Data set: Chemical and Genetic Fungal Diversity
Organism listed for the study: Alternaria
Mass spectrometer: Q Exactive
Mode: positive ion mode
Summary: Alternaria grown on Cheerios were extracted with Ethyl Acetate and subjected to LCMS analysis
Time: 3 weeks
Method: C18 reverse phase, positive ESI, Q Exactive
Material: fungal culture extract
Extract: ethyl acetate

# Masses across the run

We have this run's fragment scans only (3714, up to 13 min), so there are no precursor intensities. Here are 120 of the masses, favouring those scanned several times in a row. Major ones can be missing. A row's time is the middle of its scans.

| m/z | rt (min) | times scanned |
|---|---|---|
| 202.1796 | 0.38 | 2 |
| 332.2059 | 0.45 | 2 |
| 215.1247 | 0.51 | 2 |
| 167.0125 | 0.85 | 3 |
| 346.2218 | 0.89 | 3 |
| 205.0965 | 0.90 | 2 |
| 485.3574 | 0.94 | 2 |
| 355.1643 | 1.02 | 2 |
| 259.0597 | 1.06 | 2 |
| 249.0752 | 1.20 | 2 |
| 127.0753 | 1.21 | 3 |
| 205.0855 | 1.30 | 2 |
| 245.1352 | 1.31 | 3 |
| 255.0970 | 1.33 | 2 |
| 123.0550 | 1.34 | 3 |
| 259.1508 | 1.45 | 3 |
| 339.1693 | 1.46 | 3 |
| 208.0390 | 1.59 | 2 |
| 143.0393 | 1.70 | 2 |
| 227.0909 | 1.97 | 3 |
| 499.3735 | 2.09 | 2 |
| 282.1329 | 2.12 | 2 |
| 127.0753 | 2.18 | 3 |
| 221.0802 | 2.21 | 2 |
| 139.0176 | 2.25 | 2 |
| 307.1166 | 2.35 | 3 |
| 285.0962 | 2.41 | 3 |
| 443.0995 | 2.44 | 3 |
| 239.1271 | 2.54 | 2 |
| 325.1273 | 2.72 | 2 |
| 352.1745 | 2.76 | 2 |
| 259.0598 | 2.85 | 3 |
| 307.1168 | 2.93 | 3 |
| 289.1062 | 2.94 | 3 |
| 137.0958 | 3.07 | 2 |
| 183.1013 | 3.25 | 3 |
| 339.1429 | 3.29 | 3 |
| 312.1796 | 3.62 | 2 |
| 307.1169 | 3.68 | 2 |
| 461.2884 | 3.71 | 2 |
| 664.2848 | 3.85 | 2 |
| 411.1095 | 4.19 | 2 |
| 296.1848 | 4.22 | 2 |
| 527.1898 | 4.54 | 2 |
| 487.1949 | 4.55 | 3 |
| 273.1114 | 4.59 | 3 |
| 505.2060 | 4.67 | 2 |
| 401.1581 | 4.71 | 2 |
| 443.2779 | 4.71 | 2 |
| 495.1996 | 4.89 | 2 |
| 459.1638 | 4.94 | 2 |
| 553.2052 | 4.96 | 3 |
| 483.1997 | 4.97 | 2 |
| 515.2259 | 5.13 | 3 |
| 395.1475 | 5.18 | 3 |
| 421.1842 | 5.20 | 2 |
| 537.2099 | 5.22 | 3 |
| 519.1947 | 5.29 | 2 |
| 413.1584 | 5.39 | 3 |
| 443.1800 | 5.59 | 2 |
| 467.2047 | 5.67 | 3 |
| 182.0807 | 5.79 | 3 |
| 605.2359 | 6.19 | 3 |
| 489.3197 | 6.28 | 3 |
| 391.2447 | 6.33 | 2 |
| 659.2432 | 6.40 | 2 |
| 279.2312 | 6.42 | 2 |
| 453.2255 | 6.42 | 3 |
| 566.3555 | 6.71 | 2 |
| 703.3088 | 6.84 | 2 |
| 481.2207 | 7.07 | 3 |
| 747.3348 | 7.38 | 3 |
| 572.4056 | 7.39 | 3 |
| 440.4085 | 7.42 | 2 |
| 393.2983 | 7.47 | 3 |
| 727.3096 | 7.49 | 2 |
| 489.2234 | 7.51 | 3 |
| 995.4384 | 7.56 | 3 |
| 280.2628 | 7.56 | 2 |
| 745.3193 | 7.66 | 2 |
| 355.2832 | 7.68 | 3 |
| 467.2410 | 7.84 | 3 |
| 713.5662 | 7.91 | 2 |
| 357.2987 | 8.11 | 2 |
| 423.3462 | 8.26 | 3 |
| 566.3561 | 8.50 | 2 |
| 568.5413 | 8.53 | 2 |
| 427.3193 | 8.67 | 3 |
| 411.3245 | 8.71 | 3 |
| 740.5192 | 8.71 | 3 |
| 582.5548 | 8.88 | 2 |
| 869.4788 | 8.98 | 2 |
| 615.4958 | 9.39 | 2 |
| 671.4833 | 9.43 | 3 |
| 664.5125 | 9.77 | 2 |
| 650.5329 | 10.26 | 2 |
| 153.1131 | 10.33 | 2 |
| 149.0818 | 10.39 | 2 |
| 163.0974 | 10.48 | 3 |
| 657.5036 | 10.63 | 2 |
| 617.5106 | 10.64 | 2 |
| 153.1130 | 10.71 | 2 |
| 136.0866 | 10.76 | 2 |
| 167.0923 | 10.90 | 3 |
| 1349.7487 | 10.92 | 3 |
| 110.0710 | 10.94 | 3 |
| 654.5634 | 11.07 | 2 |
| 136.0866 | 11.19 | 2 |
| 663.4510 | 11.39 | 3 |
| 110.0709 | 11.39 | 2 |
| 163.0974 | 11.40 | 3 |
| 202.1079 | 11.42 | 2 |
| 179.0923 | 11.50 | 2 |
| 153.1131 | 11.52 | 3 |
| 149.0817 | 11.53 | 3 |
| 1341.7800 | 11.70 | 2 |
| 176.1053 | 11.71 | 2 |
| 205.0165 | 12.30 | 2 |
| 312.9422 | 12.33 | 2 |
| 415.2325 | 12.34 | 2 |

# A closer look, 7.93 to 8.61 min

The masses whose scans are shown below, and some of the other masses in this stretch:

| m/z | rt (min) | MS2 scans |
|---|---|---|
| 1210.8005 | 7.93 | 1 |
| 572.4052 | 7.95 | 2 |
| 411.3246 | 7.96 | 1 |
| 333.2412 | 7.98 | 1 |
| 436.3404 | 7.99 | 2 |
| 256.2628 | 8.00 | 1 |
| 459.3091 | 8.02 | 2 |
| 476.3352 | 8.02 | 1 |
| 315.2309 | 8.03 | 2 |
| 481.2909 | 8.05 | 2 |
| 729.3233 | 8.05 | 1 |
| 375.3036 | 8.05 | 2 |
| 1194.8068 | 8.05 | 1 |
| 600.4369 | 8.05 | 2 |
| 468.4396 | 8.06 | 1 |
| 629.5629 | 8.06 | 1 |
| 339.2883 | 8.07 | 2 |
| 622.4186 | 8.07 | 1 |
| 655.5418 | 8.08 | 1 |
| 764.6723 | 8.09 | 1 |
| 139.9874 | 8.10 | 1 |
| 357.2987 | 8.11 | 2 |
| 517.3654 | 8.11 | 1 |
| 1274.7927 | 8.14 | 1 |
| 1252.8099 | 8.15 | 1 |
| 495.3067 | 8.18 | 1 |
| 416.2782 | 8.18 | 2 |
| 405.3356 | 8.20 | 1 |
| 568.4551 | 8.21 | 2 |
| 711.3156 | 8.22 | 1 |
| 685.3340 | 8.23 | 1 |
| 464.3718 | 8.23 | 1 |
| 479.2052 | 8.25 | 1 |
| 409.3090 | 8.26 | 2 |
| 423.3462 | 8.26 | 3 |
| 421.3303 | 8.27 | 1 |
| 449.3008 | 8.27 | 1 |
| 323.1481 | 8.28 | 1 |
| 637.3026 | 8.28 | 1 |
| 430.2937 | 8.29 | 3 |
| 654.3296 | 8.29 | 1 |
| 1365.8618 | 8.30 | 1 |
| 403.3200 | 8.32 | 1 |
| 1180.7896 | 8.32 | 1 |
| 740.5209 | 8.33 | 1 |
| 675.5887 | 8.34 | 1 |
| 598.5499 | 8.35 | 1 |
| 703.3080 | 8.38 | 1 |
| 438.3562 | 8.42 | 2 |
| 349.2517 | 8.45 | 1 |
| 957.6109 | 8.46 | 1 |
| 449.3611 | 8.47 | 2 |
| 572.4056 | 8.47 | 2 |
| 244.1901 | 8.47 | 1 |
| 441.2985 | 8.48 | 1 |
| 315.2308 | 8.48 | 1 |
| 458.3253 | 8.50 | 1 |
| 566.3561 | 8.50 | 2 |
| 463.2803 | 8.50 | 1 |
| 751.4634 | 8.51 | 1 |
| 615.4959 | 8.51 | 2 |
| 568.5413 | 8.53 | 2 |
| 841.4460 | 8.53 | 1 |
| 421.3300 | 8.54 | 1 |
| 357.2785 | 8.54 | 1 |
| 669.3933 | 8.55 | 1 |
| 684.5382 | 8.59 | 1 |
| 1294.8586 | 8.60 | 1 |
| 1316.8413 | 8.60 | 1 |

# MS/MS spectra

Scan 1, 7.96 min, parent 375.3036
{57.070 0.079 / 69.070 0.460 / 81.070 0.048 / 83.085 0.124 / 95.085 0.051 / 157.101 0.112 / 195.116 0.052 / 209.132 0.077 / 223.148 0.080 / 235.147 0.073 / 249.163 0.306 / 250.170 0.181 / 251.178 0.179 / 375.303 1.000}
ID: Composition C28H39+; not identified further. Confidence 1.00.
Peak assignments:
  57.070 C4H9+
  69.070 C5H9+
  81.070 C6H9+
  83.085 C6H11+
  95.085 C7H11+
  157.101 C12H13+
  195.116 C15H15+
  209.132 C16H17+
  223.148 C17H19+
  235.147 C18H19+
  249.163 C19H21+
  250.170 C19H22+•
  251.178 C19H23+
  375.303 C28H39+ precursor

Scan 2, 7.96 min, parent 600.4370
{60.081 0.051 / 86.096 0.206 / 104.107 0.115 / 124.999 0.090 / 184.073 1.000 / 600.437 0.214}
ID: Probably LPC 25:2 or its isomer PC O-25:2, C33H64NO7P, as [M+H-H2O]+. Confidence 0.71.
Peak assignments:
  60.081 C3H10N+
  86.096 C5H12N+
  104.107 C5H14NO+
  124.999 C2H6O4P+
  184.073 C5H15NO4P+
  600.437 C33H63NO6P+ precursor

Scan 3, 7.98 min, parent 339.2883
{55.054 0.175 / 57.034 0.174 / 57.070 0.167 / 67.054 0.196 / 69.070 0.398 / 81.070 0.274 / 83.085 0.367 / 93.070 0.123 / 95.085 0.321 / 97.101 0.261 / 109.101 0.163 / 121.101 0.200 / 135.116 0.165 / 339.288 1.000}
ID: Composition C21H39O3+; not identified further. Confidence 1.00. Likely class: Glycerolipids. Possibly formed in the source.
Peak assignments:
  55.054 C4H7+
  57.034 C3H5O+
  57.070 C4H9+
  67.054 C5H7+
  69.070 C5H9+
  81.070 C6H9+
  83.085 C6H11+
  93.070 C7H9+
  95.085 C7H11+
  97.101 C7H13+
  109.101 C8H13+
  121.101 C9H13+
  135.116 C10H15+
  339.288 C21H39O3+ precursor

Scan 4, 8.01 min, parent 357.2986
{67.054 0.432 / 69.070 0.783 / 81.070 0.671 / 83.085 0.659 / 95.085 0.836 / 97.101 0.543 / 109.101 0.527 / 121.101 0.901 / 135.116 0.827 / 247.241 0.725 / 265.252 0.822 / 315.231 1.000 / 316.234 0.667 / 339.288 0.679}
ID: Composition C21H41O4+; not identified further. Confidence 1.00. Likely class: Glycerolipids.
Peak assignments:
  67.054 C5H7+
  69.070 C5H9+
  81.070 C6H9+
  83.085 C6H11+
  95.085 C7H11+
  97.101 C7H13+
  109.101 C8H13+
  121.101 C9H13+
  135.116 C10H15+
  247.241 C18H31+
  265.252 C18H33O+ (loss of C3H8O3)
  339.288 C21H39O3+ (loss of H2O)

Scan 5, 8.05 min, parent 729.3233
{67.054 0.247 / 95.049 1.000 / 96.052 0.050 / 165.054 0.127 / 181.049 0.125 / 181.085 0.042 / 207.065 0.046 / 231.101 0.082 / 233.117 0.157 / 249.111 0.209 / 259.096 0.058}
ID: Ion formula probably C42H49O11+. Another ion of the same compound would help confirm this. Confidence 0.61.
Peak assignments:
  67.054 C5H7+
  95.049 C6H7O+
  165.054 C9H9O3+
  181.049 C9H9O4+
  181.085 C10H13O3+
  207.065 C11H11O4+
  231.101 C14H15O3+
  233.117 C14H17O3+
  249.111 C14H17O4+
  259.096 C15H15O4+

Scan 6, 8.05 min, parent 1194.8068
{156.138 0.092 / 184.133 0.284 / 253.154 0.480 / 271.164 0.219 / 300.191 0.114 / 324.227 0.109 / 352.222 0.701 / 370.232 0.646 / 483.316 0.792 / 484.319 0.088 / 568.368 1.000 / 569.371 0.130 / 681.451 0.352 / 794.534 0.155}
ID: Fragments with one fitting formula: 156.138 C9H18NO+.

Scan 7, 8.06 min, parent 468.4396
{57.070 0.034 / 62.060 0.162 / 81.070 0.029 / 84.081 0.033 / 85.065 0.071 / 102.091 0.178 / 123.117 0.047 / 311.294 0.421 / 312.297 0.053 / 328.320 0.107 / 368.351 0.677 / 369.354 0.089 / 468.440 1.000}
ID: [M+H]+ of C29H57NO3; probably CCCCCCCCCCCCCCCCCC(=O)OCCN1C(C)(C)CC(O)CC1(C)C or a near isomer. Confidence 0.71. Likely class: Fatty Acyls.
Peak assignments:
  57.070 C4H9+
  62.060 C2H8NO+
  81.070 C6H9+
  84.081 C5H10N+
  85.065 C5H9O+
  102.091 C5H12NO+
  123.117 C9H15+
  311.294 C20H39O2+
  328.320 C20H42NO2+
  368.351 C23H46NO2+
  468.440 C29H58NO3+ precursor

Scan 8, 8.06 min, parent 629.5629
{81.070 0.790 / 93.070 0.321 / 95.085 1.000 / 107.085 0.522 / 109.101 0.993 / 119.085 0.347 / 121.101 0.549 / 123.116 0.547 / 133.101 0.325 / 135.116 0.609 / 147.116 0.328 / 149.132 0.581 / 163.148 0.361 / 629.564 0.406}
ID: Formula candidates: C45H73O+, score 0.85. The first would be C45H72O as [M+H]+. If C45H73O+: fragments: 163.148 C12H19+, 149.132 C11H17+, 147.116 C11H15+, 135.116 C10H15+, 133.101 C10H13+, 123.116 C9H15+, 121.101 C9H13+, 119.085 C9H11+, 109.101 C8H13+, 107.085 C8H11+, 95.085 C7H11+, 93.070 C7H9+, 81.070 C6H9+.

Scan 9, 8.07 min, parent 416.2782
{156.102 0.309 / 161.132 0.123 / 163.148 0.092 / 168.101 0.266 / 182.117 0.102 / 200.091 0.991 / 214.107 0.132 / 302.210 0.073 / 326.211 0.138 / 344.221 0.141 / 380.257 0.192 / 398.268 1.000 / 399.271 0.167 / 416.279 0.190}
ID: Level 3: related to the [M+H]+ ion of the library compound, CCC(C)c1c(O)c(C(=O)C2C3C(C)CC(C)CC3C=CC2C2(C)OC2C)c(O)n1C, with -CH2 (-14.0157 Da). (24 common, 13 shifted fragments) Formula C25H37NO4, [M+H]+. Reads as one CH2 fewer (demethylated form or lower homolog). The scaffold is a hypothesis.
Peak assignments:
  156.102 C8H14NO2+
  161.132 C12H17+
  163.148 C12H19+
  168.101 C9H14NO2+
  182.117 C10H16NO2+
  200.091 C9H14NO4+
  214.107 C10H16NO4+
  302.210 C19H28NO2+
  326.211 C21H28NO2+ (loss of C4H10O2)
  344.221 C21H30NO3+ (loss of C4H8O)
  380.257 C25H34NO2+ (loss of 2 H2O)
  398.268 C25H36NO3+ (loss of H2O)
  416.279 C25H38NO4+ precursor

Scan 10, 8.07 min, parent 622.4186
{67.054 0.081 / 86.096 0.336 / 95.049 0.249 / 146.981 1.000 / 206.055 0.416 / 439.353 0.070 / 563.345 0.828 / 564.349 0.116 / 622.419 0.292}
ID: Composition C33H62NNaO6P+; not identified further. Another ion of the same compound would help confirm this. Confidence 0.92.
Peak assignments:
  67.054 C5H7+
  86.096 C5H12N+
  95.049 C6H7O+
  146.981 C2H5NaO4P+
  206.055 C5H14NNaO4P+
  563.345 C30H53NaO6P+ (loss of C3H9N)
  622.419 C33H62NNaO6P+ precursor

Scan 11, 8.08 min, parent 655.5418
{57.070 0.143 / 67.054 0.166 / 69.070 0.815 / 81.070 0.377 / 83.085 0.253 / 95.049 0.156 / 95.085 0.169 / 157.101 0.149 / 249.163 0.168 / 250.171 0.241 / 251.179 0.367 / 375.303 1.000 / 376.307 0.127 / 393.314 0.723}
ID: Formula candidates: C46H71O2+, score 0.68. If C46H71O2+: peaks explained: 393.314 C28H41O+, 375.303 C28H39+, 251.179 C19H23+, 249.163 C19H21+, 157.101 C12H13+, 95.085 C7H11+, 95.049 C6H7O+, 83.085 C6H11+, 81.070 C6H9+, 69.070 C5H9+, 67.054 C5H7+, 57.070 C4H9+.

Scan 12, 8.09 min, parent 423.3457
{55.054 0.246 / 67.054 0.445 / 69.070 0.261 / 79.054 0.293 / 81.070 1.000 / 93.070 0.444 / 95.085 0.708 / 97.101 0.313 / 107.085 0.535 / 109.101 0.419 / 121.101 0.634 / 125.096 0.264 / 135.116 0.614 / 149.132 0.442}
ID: Composition C26H47O4+; not identified further. Confidence 0.98.
Peak assignments:
  55.054 C4H7+
  67.054 C5H7+
  69.070 C5H9+
  79.054 C6H7+
  81.070 C6H9+
  93.070 C7H9+
  95.085 C7H11+
  97.101 C7H13+
  107.085 C8H11+
  109.101 C8H13+
  121.101 C9H13+
  125.096 C8H13O+
  135.116 C10H15+
  149.132 C11H17+

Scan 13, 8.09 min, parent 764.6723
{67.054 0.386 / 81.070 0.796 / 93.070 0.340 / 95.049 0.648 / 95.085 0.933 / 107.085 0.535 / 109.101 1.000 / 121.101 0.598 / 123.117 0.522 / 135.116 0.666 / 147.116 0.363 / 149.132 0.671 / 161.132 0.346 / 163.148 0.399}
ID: Fragments with one fitting formula: 163.148 C12H19+, 161.132 C12H17+, 149.132 C11H17+, 147.116 C11H15+, 135.116 C10H15+, 123.117 C9H15+, 121.101 C9H13+, 109.101 C8H13+, 107.085 C8H11+, 95.085 C7H11+, 95.049 C6H7O+, 93.070 C7H9+, 81.070 C6H9+, 67.054 C5H7+.

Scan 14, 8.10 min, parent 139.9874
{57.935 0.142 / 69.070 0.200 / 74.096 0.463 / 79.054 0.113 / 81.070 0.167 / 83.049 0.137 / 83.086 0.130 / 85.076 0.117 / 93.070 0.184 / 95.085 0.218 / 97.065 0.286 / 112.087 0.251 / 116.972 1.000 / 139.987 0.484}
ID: Reads as inorganic or metal-containing ion. A better scan would help confirm this. Confidence 0.78.

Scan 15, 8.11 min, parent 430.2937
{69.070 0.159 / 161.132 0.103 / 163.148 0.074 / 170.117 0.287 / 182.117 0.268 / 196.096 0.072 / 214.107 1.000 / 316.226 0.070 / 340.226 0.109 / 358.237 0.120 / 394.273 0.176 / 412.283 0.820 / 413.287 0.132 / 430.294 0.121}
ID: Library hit: CCC(C)c1c(O)c(C(=O)C2C3C(C)CC(C)CC3C=CC2C2(C)OC2C)c(O)n1C; C26H39NO4; [M+H]+.
Peak assignments:
  69.070 C5H9+
  161.132 C12H17+
  163.148 C12H19+
  170.117 C9H16NO2+ (piece *c1c(O)c(C(C)CC)n(C)c1O)
  182.117 C10H16NO2+
  196.096 C10H14NO3+ (piece *C(=O)c1c(O)c(C(C)CC)n(C)c1O)
  214.107 C10H16NO4+
  316.226 C20H30NO2+
  340.226 C22H30NO2+ (loss of C4H10O2)
  358.237 C22H32NO3+ (piece *C1C=CC2CC(C)CC(C)C2C1C(=O)c1c(O)c(C(C)CC)n(C)c1O)
  394.273 C26H36NO2+ (loss of 2 H2O)
  412.283 C26H38NO3+ (loss of H2O)
  430.294 C26H40NO4+ precursor

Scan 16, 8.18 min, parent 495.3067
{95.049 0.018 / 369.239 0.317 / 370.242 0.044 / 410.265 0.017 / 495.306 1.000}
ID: Composition C29H44NaO5+; not identified further. Another ion of the same compound would help confirm this. Confidence 0.96.
Peak assignments:
  95.049 C6H7O+
  369.239 C22H34NaO3+
  495.306 C29H44NaO5+ precursor

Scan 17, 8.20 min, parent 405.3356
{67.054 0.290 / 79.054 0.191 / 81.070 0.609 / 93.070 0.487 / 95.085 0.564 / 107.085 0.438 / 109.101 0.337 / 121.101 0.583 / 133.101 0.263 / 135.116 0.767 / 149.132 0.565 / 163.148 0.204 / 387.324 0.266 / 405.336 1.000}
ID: Composition C26H45O3+; not identified further. Confidence 0.99.
Peak assignments:
  67.054 C5H7+
  79.054 C6H7+
  81.070 C6H9+
  93.070 C7H9+
  95.085 C7H11+
  107.085 C8H11+
  109.101 C8H13+
  121.101 C9H13+
  133.101 C10H13+
  135.116 C10H15+
  149.132 C11H17+
  163.148 C12H19+
  387.324 C26H43O2+ (loss of H2O)
  405.336 C26H45O3+ precursor

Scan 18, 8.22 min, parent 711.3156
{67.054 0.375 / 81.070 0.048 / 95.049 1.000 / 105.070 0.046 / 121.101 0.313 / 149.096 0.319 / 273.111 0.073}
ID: Fragments with one fitting formula: 149.096 C10H13O+, 121.101 C9H13+, 95.049 C6H7O+, 67.054 C5H7+. Formula candidates: C30H51N2O17+, score 0.40; C42H47O10+, score 0.14.

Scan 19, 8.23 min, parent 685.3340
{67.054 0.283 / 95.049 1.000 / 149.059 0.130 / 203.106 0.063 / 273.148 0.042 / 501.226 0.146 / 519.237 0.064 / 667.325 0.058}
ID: Formula candidates: C41H49O9+, score 0.70. The first would be C41H48O9 as [M+H]+. If C41H49O9+: assigned product ions: 667.325 C41H47O8+, 519.237 C31H35O7+, 501.226 C31H33O6+, 273.148 C17H21O3+, 203.106 C13H15O2+, 149.059 C9H9O2+, 95.049 C6H7O+, 67.054 C5H7+.

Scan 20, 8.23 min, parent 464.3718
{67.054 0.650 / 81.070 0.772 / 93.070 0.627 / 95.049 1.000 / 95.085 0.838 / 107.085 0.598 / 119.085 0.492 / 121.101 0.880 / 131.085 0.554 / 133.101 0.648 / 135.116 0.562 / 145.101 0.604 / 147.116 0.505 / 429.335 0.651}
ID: Ion formula probably C28H50NO4+. Confidence 0.84.
Peak assignments:
  67.054 C5H7+
  81.070 C6H9+
  93.070 C7H9+
  95.049 C6H7O+
  95.085 C7H11+
  107.085 C8H11+
  119.085 C9H11+
  121.101 C9H13+
  131.085 C10H11+
  133.101 C10H13+
  135.116 C10H15+
  145.101 C11H13+
  147.116 C11H15+
  429.335 C28H45O3+ (loss of H2O + NH3)

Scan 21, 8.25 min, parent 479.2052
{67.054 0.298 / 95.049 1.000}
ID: Level 2: bisorbibutenolide | C28H32O8 | [M+H-H2O]+ | CC=CC=CC(=O)C1C(C2(C)OC(=O)C(C)=C2O)C2C(=C(O)C=CC=CC)C(=O)C1(C)C(=O)C2(C)O.
Peak assignments:
  67.054 C5H7+ (piece *C=CC=CC)
  95.049 C6H7O+ (piece *C(=O)C=CC=CC)

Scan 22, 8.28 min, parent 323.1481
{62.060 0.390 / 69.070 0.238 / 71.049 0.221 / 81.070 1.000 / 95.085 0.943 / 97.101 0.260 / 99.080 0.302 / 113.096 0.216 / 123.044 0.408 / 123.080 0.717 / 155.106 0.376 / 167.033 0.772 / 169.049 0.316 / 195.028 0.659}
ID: [M+H]+ of C17H22O6; best candidate, uncertain: COC1CCCC(C)OC(=O)Cc2cc(O)cc(O)c2C(=O)C1. Confidence 0.56.
Ranked candidates for C17H22O6 [M+H]+:
  COC1CCCC(C)OC(=O)Cc2cc(O)cc(O)c2C(=O)C1, p=0.56
  COC1CCC(=O)c2c(O)cc(O)cc2CC(=O)OC(C)CC1, p=0.05
  not listed, p=0.39
Peak assignments:
  69.070 C5H9+
  71.049 C4H7O+
  81.070 C6H9+
  95.085 C7H11+
  97.101 C7H13+
  99.080 C6H11O+
  113.096 C7H13O+
  123.044 C7H7O2+
  123.080 C8H11O+
  155.106 C9H15O2+
  167.033 C8H7O4+
  169.049 C8H9O4+
  195.028 C9H7O5+

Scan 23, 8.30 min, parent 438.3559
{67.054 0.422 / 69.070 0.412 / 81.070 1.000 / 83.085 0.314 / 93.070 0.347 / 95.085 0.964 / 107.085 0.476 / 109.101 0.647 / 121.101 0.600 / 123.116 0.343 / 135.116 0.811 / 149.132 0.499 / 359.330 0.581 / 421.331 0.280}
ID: C26H48NO4+; most likely C26H44O4 as [M+NH4]+. No structure assigned. Confidence 0.85.
Peak assignments:
  67.054 C5H7+
  69.070 C5H9+
  81.070 C6H9+
  83.085 C6H11+
  93.070 C7H9+
  95.085 C7H11+
  107.085 C8H11+
  109.101 C8H13+
  121.101 C9H13+
  123.116 C9H15+
  135.116 C10H15+
  149.132 C11H17+
  359.330 C25H43O+ (loss of CH5NO3)
  421.331 C26H45O4+ (loss of NH3)

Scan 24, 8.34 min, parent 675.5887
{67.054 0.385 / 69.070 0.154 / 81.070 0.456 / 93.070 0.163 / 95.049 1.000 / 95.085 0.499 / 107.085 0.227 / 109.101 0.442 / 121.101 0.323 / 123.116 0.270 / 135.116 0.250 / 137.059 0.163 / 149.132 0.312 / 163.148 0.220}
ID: Level 4: C43H78O5 | [M+H]+.
Peak assignments:
  67.054 C5H7+
  69.070 C5H9+
  81.070 C6H9+
  93.070 C7H9+
  95.049 C6H7O+
  95.085 C7H11+
  107.085 C8H11+
  109.101 C8H13+
  121.101 C9H13+
  123.116 C9H15+
  135.116 C10H15+
  137.059 C8H9O2+
  149.132 C11H17+
  163.148 C12H19+

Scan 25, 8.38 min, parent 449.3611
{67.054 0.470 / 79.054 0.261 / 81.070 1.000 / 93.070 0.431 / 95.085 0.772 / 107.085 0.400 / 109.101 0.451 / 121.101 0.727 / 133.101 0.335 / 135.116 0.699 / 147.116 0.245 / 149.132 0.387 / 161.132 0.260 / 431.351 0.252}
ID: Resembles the [M+H]+ spectrum of Panaxatriol (CC1(C)CCCC(C)(C2CCC3(C)C2C(O)CC2C4(C)CCC(O)C(C)(C)C4C(O)CC23C)O1, m/z 477.3938); the precursor differs by -C2H4. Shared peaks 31, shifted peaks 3. So [M+H]+ of C28H48O4. The formula is firmer than the structure.
Peak assignments:
  67.054 C5H7+
  79.054 C6H7+
  81.070 C6H9+
  93.070 C7H9+
  95.085 C7H11+
  107.085 C8H11+
  109.101 C8H13+
  121.101 C9H13+
  133.101 C10H13+
  135.116 C10H15+
  147.116 C11H15+
  149.132 C11H17+
  161.132 C12H17+

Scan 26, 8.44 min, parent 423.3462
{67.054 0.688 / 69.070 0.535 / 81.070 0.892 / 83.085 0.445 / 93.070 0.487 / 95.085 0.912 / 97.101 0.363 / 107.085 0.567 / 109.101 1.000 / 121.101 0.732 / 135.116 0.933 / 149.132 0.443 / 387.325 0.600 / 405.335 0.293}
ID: Composition C26H47O4+; not identified further. Confidence 0.98.
Peak assignments:
  67.054 C5H7+
  69.070 C5H9+
  81.070 C6H9+
  83.085 C6H11+
  93.070 C7H9+
  95.085 C7H11+
  97.101 C7H13+
  107.085 C8H11+
  109.101 C8H13+
  121.101 C9H13+
  135.116 C10H15+
  149.132 C11H17+
  387.325 C26H43O2+ (loss of 2 H2O)
  405.335 C26H45O3+ (loss of H2O)

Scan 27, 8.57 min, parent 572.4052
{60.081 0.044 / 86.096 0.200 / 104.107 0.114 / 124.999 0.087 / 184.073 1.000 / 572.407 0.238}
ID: A weak lead: LPC 23:2 or its isomer PC O-23:2, C31H60NO7P, [M+H-H2O]+. Confidence 0.60.
Peak assignments:
  60.081 C3H10N+
  86.096 C5H12N+
  104.107 C5H14NO+
  124.999 C2H6O4P+
  184.073 C5H15NO4P+
  572.407 C31H59NO6P+ precursor

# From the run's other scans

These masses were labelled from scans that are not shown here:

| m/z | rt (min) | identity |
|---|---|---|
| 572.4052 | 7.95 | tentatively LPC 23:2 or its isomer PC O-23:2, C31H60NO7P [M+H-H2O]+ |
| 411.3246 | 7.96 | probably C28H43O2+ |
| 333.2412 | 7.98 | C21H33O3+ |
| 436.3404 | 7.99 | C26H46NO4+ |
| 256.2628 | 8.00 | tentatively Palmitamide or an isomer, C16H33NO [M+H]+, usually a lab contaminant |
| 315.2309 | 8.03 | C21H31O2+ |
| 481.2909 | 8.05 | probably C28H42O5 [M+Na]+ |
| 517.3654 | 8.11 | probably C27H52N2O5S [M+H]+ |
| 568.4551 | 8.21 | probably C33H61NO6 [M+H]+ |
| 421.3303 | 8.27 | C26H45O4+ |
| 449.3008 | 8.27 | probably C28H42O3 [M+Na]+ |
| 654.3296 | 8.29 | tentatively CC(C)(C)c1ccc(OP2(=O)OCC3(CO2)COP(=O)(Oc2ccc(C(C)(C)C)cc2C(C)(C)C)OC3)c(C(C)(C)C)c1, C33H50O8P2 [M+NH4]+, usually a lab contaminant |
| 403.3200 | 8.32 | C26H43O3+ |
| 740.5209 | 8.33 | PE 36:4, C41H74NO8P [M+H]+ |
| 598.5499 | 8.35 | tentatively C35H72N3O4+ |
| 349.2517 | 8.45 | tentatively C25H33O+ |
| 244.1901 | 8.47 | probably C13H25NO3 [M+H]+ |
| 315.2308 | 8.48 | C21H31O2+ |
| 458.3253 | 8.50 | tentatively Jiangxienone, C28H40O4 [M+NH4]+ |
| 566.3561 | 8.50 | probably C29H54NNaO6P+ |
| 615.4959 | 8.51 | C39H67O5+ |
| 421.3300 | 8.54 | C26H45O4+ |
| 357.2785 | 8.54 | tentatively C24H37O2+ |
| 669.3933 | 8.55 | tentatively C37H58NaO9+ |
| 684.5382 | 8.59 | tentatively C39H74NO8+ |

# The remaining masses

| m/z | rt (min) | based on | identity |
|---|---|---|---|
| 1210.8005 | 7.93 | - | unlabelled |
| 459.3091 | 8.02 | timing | probably [M+H]+ of the molecule that gives 481.2909 (C28H42O5) |
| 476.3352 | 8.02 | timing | probably [M+NH4]+ of the molecule that gives 481.2909 (C28H42O5) |
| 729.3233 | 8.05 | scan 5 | tentatively C42H49O11+ |
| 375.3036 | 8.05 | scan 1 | C28H39+ |
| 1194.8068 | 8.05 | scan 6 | unlabelled |
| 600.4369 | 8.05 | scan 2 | likely LPC 25:2 or its isomer PC O-25:2, C33H64NO7P [M+H-H2O]+ |
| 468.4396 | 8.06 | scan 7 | likely CCCCCCCCCCCCCCCCCC(=O)OCCN1C(C)(C)CC(O)CC1(C)C or an isomer, C29H57NO3 [M+H]+, usually a lab contaminant |
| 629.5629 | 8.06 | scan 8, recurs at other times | unlabelled (perhaps background, or a peak's tail) |
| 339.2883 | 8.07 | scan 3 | C21H39O3+ |
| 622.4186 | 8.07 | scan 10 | probably C33H62NNaO6P+ |
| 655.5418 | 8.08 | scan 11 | unlabelled |
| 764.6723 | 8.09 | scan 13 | unlabelled |
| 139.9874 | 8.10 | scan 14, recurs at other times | probably an inorganic or metal-containing ion (perhaps background, or a peak's tail) |
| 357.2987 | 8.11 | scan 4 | C21H41O4+ |
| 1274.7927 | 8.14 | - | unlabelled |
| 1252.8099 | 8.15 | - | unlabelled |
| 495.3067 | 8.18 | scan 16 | probably C29H44NaO5+ |
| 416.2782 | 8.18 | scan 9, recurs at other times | probably C25H37NO4 [M+H]+ (perhaps background, or a peak's tail) |
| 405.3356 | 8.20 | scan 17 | C26H45O3+ |
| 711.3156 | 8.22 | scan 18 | unlabelled |
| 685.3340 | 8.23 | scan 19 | unlabelled |
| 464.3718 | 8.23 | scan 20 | tentatively C28H50NO4+ |
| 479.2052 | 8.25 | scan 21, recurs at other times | putatively bisorbibutenolide, C28H32O8 [M+H-H2O]+ (perhaps background, or a peak's tail) |
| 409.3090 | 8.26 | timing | probably [M+H-H2O]+ of the molecule that gives 449.3008 (C28H42O3) |
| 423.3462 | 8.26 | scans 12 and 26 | C26H47O4+ |
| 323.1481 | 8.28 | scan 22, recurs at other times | tentatively COC1CCCC(C)OC(=O)Cc2cc(O)cc(O)c2C(=O)C1, C17H22O6 [M+H]+ (perhaps background, or a peak's tail) |
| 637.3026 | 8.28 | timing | probably [M+H]+ of the molecule that gives 654.3296 (C33H50O8P2), usually a lab contaminant |
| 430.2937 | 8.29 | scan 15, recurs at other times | putatively CCC(C)c1c(O)c(C(=O)C2C3C(C)CC(C)CC3C=CC2C2(C)OC2C)c(O)n1C, C26H39NO4 [M+H]+ (perhaps background, or a peak's tail) |
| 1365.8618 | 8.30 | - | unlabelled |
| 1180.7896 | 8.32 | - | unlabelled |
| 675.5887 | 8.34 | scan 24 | probably C43H78O5 [M+H]+ |
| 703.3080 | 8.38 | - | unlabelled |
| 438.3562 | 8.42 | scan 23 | probably C26H44O4 [M+NH4]+ |
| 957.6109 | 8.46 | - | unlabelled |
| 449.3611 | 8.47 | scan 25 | probably C28H48O4 [M+H]+ |
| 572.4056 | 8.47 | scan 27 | tentatively LPC 23:2 or its isomer PC O-23:2, C31H60NO7P [M+H-H2O]+ |
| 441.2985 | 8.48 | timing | probably [M+H]+ of the molecule that gives 458.3253 (tentatively Jiangxienone) |
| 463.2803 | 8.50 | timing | probably [M+Na]+ of the molecule that gives 458.3253 (tentatively Jiangxienone) |
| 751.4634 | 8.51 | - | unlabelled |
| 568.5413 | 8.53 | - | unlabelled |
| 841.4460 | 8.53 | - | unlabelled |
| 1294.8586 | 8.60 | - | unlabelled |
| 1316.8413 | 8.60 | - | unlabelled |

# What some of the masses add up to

- At 8.05 min, 3 masses probably come from one molecule, C28H42O5: 481.2909 [M+Na]+, 459.3091 [M+H]+ and 476.3352 [M+NH4]+.
- At 8.27 min, 2 masses probably come from one molecule, C28H42O3: 449.3008 [M+Na]+ and 409.3090 [M+H-H2O]+.
- At 8.29 min, 2 masses probably come from one molecule, tentatively CC(C)(C)c1ccc(OP2(=O)OCC3(CO2)COP(=O)(Oc2ccc(C(C)(C)C)cc2C(C)(C)C)OC3)c(C(C)(C)C)c1 (C33H50O8P2), usually a lab contaminant: 654.3296 [M+NH4]+ and 637.3026 [M+H]+.
- At 8.50 min, 3 masses probably come from one molecule, tentatively Jiangxienone (C28H40O4): 458.3253 [M+NH4]+, 441.2985 [M+H]+ and 463.2803 [M+Na]+.